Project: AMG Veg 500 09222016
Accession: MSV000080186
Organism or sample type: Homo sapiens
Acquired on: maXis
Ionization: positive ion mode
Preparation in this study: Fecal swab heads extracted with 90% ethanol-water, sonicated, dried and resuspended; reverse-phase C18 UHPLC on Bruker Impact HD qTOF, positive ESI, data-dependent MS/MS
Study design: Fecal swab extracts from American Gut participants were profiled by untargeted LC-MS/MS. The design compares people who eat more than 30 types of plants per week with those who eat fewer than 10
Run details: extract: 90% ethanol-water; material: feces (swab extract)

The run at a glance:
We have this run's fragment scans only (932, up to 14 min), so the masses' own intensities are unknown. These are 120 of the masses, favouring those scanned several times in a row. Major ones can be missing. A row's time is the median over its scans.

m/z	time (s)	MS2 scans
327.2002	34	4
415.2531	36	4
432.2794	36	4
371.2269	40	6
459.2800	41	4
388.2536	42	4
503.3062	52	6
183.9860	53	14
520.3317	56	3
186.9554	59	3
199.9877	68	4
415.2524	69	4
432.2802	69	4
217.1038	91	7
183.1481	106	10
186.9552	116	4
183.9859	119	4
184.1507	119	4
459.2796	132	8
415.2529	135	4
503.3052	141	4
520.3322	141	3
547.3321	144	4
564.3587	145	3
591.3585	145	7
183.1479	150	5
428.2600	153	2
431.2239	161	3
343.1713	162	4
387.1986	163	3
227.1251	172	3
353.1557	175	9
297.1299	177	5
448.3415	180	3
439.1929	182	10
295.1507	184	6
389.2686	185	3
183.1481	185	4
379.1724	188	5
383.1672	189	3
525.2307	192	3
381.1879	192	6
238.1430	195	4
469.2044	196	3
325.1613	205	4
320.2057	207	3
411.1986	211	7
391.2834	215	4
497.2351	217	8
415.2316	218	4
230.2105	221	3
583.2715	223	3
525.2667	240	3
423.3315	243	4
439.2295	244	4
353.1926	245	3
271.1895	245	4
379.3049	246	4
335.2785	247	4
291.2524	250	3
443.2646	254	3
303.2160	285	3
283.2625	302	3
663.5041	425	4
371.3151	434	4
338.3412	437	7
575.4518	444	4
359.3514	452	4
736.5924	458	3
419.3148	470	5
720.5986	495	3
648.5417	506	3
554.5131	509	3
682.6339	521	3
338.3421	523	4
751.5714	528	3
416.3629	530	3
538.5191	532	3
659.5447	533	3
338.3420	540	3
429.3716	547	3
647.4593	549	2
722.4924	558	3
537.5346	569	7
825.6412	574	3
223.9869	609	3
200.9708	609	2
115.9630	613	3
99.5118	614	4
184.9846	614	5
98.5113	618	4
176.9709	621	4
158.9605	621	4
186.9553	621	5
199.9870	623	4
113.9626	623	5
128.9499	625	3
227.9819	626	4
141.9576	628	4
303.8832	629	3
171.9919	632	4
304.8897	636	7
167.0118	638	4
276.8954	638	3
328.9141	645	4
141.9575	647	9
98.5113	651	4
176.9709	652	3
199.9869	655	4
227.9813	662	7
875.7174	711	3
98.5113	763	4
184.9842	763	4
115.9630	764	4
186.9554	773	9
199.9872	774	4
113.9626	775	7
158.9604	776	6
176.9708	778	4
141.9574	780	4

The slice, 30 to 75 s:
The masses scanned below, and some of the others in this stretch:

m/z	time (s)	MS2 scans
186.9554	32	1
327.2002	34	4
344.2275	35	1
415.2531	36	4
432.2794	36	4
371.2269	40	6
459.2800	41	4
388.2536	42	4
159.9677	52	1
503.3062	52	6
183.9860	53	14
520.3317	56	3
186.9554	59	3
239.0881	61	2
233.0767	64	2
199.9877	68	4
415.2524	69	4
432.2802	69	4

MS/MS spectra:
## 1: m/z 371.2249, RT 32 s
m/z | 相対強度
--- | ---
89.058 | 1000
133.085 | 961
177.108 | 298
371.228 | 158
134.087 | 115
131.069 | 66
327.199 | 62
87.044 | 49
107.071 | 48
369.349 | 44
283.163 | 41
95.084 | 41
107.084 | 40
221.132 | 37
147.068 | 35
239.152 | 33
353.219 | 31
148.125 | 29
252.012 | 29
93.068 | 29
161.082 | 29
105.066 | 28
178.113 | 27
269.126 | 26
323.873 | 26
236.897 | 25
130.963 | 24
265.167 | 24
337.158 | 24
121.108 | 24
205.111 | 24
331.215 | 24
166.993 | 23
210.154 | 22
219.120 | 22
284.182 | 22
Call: Likely Octaethylene glycol, OCCOCCOCCOCCOCCOCCOCCOCCO (C16H34O9, [M+H]+). Class: Organooxygen compounds.
Peaks:
- 87.044: C4H7O2+
- 89.058: C4H9O2+
- 95.084: C7H11+
- 131.069: C6H11O3+
- 133.085: C6H13O3+
- 327.199: C14H31O8+ loss of C2H4O
- 371.228: C16H35O9+ precursor
Ranked candidates for C16H34O9 [M+H]+:
- Octaethylene glycol, OCCOCCOCCOCCOCCOCCOCCOCCO (89%)
- other (11%)

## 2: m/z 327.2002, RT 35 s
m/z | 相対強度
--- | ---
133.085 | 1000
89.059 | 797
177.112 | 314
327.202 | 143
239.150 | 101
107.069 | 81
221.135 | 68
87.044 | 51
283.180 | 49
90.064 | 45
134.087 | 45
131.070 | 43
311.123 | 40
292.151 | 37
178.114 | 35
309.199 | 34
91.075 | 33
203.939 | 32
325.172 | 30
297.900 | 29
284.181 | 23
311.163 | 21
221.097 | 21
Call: heptaethylene glycol, OCCOCCOCCOCCOCCOCCOCCO or a close isomer (C14H30O8, [M+H]+). Class: Organooxygen compounds.
Peaks:
- 87.044: C4H7O2+
- 89.059: C4H9O2+
- 107.069: C4H11O3+
- 133.085: C6H13O3+ loss of C8H18O5
- 177.112: C8H17O4+ loss of C6H14O4
- 221.135: C10H21O5+ loss of C4H10O3
Ranked candidates for C14H30O8 [M+H]+:
- heptaethylene glycol, OCCOCCOCCOCCOCCOCCOCCO (47%)
- other (53%)

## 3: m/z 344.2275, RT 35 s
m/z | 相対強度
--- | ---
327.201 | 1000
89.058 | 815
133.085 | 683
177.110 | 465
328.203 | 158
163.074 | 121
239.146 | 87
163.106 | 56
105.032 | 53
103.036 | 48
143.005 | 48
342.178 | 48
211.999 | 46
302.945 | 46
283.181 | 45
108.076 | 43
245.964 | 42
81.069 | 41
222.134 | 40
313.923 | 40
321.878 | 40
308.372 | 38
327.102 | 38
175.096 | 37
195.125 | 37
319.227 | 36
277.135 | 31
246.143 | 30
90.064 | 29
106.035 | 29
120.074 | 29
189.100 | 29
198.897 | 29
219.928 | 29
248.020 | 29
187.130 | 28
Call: Appears at about the same time as scan 2, and the two masses fit one molecule, C14H30O8, as [M+H]+ there and [M+NH4]+ here. So this ion is probably C14H34NO8+.
Peaks:
- 81.069: C6H9+
- 89.058: C4H9O2+
- 105.032: C7H5O+
- 133.085: C6H13O3+
- 163.074: C10H11O2+
- 177.110: C8H17O4+
- 239.146: C10H23O6+ loss of C4H11NO2

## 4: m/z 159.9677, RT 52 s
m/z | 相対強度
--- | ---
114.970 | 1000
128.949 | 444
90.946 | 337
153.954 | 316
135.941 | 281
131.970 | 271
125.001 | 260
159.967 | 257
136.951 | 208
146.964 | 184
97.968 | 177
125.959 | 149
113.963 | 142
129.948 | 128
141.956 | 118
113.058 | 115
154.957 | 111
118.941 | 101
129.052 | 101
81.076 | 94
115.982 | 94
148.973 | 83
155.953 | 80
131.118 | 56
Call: Reads as inorganic or metal-containing ion.

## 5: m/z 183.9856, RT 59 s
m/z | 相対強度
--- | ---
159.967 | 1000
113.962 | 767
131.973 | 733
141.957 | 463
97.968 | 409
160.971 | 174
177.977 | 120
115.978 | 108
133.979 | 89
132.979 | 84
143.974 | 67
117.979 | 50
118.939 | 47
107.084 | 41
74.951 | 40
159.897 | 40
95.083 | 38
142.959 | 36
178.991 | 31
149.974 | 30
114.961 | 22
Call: Reads as inorganic or metal-containing ion.

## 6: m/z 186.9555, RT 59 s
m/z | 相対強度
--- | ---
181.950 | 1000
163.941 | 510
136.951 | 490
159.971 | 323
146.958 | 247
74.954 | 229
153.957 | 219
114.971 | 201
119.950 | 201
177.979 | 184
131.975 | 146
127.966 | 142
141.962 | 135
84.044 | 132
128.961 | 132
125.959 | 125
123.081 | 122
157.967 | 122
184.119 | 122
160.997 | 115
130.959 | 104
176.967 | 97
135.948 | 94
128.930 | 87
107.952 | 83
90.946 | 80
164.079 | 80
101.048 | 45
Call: Reads as inorganic or metal-containing ion.

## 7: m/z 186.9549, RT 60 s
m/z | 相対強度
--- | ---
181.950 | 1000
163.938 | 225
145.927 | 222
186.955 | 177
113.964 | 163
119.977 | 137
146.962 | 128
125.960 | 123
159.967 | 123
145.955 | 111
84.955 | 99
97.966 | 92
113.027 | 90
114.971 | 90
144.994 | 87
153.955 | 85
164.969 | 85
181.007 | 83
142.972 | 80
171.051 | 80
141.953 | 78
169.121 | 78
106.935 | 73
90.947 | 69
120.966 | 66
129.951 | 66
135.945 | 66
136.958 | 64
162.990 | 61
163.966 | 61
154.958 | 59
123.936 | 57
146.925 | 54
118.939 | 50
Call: Reads as inorganic or metal-containing ion.

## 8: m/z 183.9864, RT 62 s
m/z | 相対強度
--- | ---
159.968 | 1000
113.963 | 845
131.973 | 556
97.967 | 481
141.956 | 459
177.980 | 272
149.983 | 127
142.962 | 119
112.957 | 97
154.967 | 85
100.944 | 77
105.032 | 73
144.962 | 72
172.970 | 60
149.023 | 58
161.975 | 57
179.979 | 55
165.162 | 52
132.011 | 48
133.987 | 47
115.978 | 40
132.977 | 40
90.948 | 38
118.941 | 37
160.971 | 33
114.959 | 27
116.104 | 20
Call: Reads as inorganic or metal-containing ion.

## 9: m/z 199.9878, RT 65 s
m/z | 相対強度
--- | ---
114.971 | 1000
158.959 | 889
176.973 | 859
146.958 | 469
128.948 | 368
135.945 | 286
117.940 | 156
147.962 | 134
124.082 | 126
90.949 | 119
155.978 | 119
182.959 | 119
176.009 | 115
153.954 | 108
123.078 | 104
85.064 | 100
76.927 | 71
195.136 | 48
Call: Reads as inorganic or metal-containing ion.

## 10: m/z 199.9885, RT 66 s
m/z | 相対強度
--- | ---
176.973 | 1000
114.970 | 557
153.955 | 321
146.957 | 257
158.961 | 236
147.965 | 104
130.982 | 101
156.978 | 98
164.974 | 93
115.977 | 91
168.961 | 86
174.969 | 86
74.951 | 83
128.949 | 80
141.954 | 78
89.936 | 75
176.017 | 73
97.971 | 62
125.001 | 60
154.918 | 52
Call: Reads as inorganic or metal-containing ion.

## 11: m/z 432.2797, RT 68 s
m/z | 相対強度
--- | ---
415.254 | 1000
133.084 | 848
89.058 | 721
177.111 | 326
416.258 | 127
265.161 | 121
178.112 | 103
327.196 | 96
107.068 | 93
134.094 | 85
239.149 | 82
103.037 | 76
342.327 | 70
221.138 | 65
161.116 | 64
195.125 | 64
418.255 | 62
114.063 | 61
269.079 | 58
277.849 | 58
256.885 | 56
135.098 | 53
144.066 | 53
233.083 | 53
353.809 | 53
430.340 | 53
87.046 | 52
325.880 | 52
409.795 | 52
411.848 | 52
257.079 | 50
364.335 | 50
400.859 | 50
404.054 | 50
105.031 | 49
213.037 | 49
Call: Unassigned.

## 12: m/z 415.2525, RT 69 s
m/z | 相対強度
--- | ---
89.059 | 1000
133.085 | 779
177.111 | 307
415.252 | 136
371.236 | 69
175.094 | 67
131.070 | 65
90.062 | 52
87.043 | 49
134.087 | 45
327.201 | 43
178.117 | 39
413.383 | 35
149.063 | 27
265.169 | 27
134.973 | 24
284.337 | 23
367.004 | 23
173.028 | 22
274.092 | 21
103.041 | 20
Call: Tentatively Nonaethylene glycol, OCCOCCOCCOCCOCCOCCOCCOCCOCCO (C18H38O10, [M+H]+). Class: Organooxygen compounds.
Peaks:
- 87.043: C4H7O2+
- 89.059: C4H9O2+
- 133.085: C6H13O3+
- 175.094: C8H15O4+
- 177.111: C8H17O4+
- 415.252: C18H39O10+ precursor
Ranked candidates for C18H38O10 [M+H]+:
- Nonaethylene glycol, OCCOCCOCCOCCOCCOCCOCCOCCOCCO (52%)
- other (48%)

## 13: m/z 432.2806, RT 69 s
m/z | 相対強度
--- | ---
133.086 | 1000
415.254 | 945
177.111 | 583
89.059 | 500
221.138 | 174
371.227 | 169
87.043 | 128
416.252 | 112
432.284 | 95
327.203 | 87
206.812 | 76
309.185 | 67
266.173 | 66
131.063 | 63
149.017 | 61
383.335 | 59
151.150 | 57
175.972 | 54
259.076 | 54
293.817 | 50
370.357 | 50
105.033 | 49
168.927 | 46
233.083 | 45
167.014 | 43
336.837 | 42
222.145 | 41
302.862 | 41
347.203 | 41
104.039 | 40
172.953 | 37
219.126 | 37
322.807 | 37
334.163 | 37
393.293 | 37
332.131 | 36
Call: Comes out with scan 12, and together they fit one molecule, C18H38O10, as [M+H]+ there and [M+NH4]+ here. Without that clue: Unknown.

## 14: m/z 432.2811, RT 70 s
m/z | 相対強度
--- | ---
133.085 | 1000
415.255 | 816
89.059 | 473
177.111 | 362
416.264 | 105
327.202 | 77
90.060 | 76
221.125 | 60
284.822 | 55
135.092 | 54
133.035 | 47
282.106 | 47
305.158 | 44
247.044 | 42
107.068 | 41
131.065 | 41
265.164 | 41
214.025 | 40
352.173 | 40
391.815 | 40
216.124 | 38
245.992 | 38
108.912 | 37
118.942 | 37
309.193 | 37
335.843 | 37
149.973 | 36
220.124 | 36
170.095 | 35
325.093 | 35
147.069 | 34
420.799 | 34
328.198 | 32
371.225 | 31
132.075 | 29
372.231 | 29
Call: Appears at about the same time as scan 12, and the two masses fit one molecule, C18H38O10, as [M+H]+ there and [M+NH4]+ here. The ion is then C18H42NO10+.
Peaks:
- 89.059: C4H9O2+
- 133.085: C6H13O3+
- 177.111: C8H17O4+
Ranked candidates for C18H38O10 [M+NH4]+:
- Nonaethylene glycol, OCCOCCOCCOCCOCCOCCOCCOCCOCCO (35%)
- other (65%)

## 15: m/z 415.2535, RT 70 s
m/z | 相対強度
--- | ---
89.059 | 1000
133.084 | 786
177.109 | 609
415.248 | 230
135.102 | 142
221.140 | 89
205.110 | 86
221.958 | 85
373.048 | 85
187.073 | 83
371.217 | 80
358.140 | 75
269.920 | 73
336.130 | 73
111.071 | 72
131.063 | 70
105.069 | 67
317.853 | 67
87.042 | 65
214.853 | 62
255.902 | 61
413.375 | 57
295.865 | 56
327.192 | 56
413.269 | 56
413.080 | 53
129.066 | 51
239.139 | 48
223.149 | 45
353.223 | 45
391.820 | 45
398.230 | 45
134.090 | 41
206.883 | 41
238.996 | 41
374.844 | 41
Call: Likely Nonaethylene glycol, OCCOCCOCCOCCOCCOCCOCCOCCOCCO (C18H38O10, [M+H]+). Class: Organooxygen compounds.
Peaks:
- 87.042: C4H7O2+
- 89.059: C4H9O2+
- 105.069: C8H9+
- 133.084: C6H13O3+
- 187.073: C12H11O2+
- 415.248: C18H39O10+ precursor
Ranked candidates for C18H38O10 [M+H]+:
- Nonaethylene glycol, OCCOCCOCCOCCOCCOCCOCCOCCOCCO (82%)
- OCCOCCOCCOCC(COCCO)COCCOCCOCCO (4%)
- other (14%)

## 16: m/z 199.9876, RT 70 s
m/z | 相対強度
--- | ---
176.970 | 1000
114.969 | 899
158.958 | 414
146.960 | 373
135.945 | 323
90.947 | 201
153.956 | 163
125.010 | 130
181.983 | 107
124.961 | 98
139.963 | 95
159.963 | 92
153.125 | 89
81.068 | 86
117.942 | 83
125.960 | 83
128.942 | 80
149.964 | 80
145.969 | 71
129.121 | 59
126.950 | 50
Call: Reads as inorganic or metal-containing ion.

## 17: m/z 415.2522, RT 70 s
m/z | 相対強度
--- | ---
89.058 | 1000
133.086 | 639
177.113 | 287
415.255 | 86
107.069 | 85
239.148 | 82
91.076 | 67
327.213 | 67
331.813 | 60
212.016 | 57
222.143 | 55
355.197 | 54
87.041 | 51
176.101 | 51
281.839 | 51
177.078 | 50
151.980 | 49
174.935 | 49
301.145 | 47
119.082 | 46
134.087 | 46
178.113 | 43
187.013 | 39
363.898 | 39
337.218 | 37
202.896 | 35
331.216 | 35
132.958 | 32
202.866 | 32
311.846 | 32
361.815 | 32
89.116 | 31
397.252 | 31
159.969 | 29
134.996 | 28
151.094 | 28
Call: Likely Nonaethylene glycol, OCCOCCOCCOCCOCCOCCOCCOCCOCCO (C18H38O10, [M+H]+). This scan alone may not settle the call.
Peaks:
- 89.058: C4H9O2+
- 107.069: C4H11O3+
- 239.148: C10H23O6+ loss of C8H16O4
- 415.255: C18H39O10+ precursor
Ranked candidates for C18H38O10 [M+H]+:
- Nonaethylene glycol, OCCOCCOCCOCCOCCOCCOCCOCCOCCO (75%)
- other (25%)

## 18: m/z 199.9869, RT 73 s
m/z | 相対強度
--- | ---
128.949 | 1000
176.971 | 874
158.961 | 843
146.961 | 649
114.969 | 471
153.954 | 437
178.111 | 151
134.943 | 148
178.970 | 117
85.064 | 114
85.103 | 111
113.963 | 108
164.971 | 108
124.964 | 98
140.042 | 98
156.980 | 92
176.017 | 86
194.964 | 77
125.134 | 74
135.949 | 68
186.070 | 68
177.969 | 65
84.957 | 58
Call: Reads as inorganic or metal-containing ion.

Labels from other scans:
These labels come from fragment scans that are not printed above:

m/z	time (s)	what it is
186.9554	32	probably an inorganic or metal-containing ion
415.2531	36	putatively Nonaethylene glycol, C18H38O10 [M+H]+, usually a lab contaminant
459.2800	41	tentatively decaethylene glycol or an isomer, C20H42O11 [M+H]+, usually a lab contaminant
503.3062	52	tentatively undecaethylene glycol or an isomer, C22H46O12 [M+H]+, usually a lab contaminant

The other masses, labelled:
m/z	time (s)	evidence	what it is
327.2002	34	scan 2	heptaethylene glycol or an isomer, C14H30O8 [M+H]+, usually a lab contaminant
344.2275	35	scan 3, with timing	probably [M+NH4]+ of the molecule that gives 327.2002 (heptaethylene glycol or an isomer), usually a lab contaminant
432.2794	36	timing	probably [M+NH4]+ of the molecule that gives 415.2531 (putatively Nonaethylene glycol), usually a lab contaminant
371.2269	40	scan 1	likely Octaethylene glycol, C16H34O9 [M+H]+, usually a lab contaminant
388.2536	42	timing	probably [M+NH4]+ of the molecule that gives 371.2269 (likely Octaethylene glycol), usually a lab contaminant
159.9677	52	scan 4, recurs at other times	probably an inorganic or metal-containing ion (perhaps background, or a peak's tail)
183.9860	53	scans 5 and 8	probably an inorganic or metal-containing ion
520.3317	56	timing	probably [M+NH4]+ of the molecule that gives 503.3062 (tentatively undecaethylene glycol or an isomer), usually a lab contaminant
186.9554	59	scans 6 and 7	probably an inorganic or metal-containing ion
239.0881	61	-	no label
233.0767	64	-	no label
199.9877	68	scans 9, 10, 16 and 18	probably an inorganic or metal-containing ion
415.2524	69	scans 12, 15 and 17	likely Nonaethylene glycol, C18H38O10 [M+H]+, usually a lab contaminant
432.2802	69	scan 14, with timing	probably [M+NH4]+ of the molecule that gives 415.2524 (likely Nonaethylene glycol), usually a lab contaminant

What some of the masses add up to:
- At 34 s, 2 masses probably come from one molecule, heptaethylene glycol or an isomer (C14H30O8), usually a lab contaminant: 327.2002 [M+H]+ and 344.2275 [M+NH4]+.
- At 36 s, 2 masses probably come from one molecule, putatively Nonaethylene glycol (C18H38O10), usually a lab contaminant: 415.2531 [M+H]+ and 432.2794 [M+NH4]+.
- At 40 s, 2 masses probably come from one molecule, likely Octaethylene glycol (C16H34O9), usually a lab contaminant: 371.2269 [M+H]+ and 388.2536 [M+NH4]+.
- At 52 s, 2 masses probably come from one molecule, tentatively undecaethylene glycol or an isomer (C22H46O12), usually a lab contaminant: 503.3062 [M+H]+ and 520.3317 [M+NH4]+.
- At 69 s, 2 masses probably come from one molecule, likely Nonaethylene glycol (C18H38O10), usually a lab contaminant: 415.2524 [M+H]+ and 432.2802 [M+NH4]+.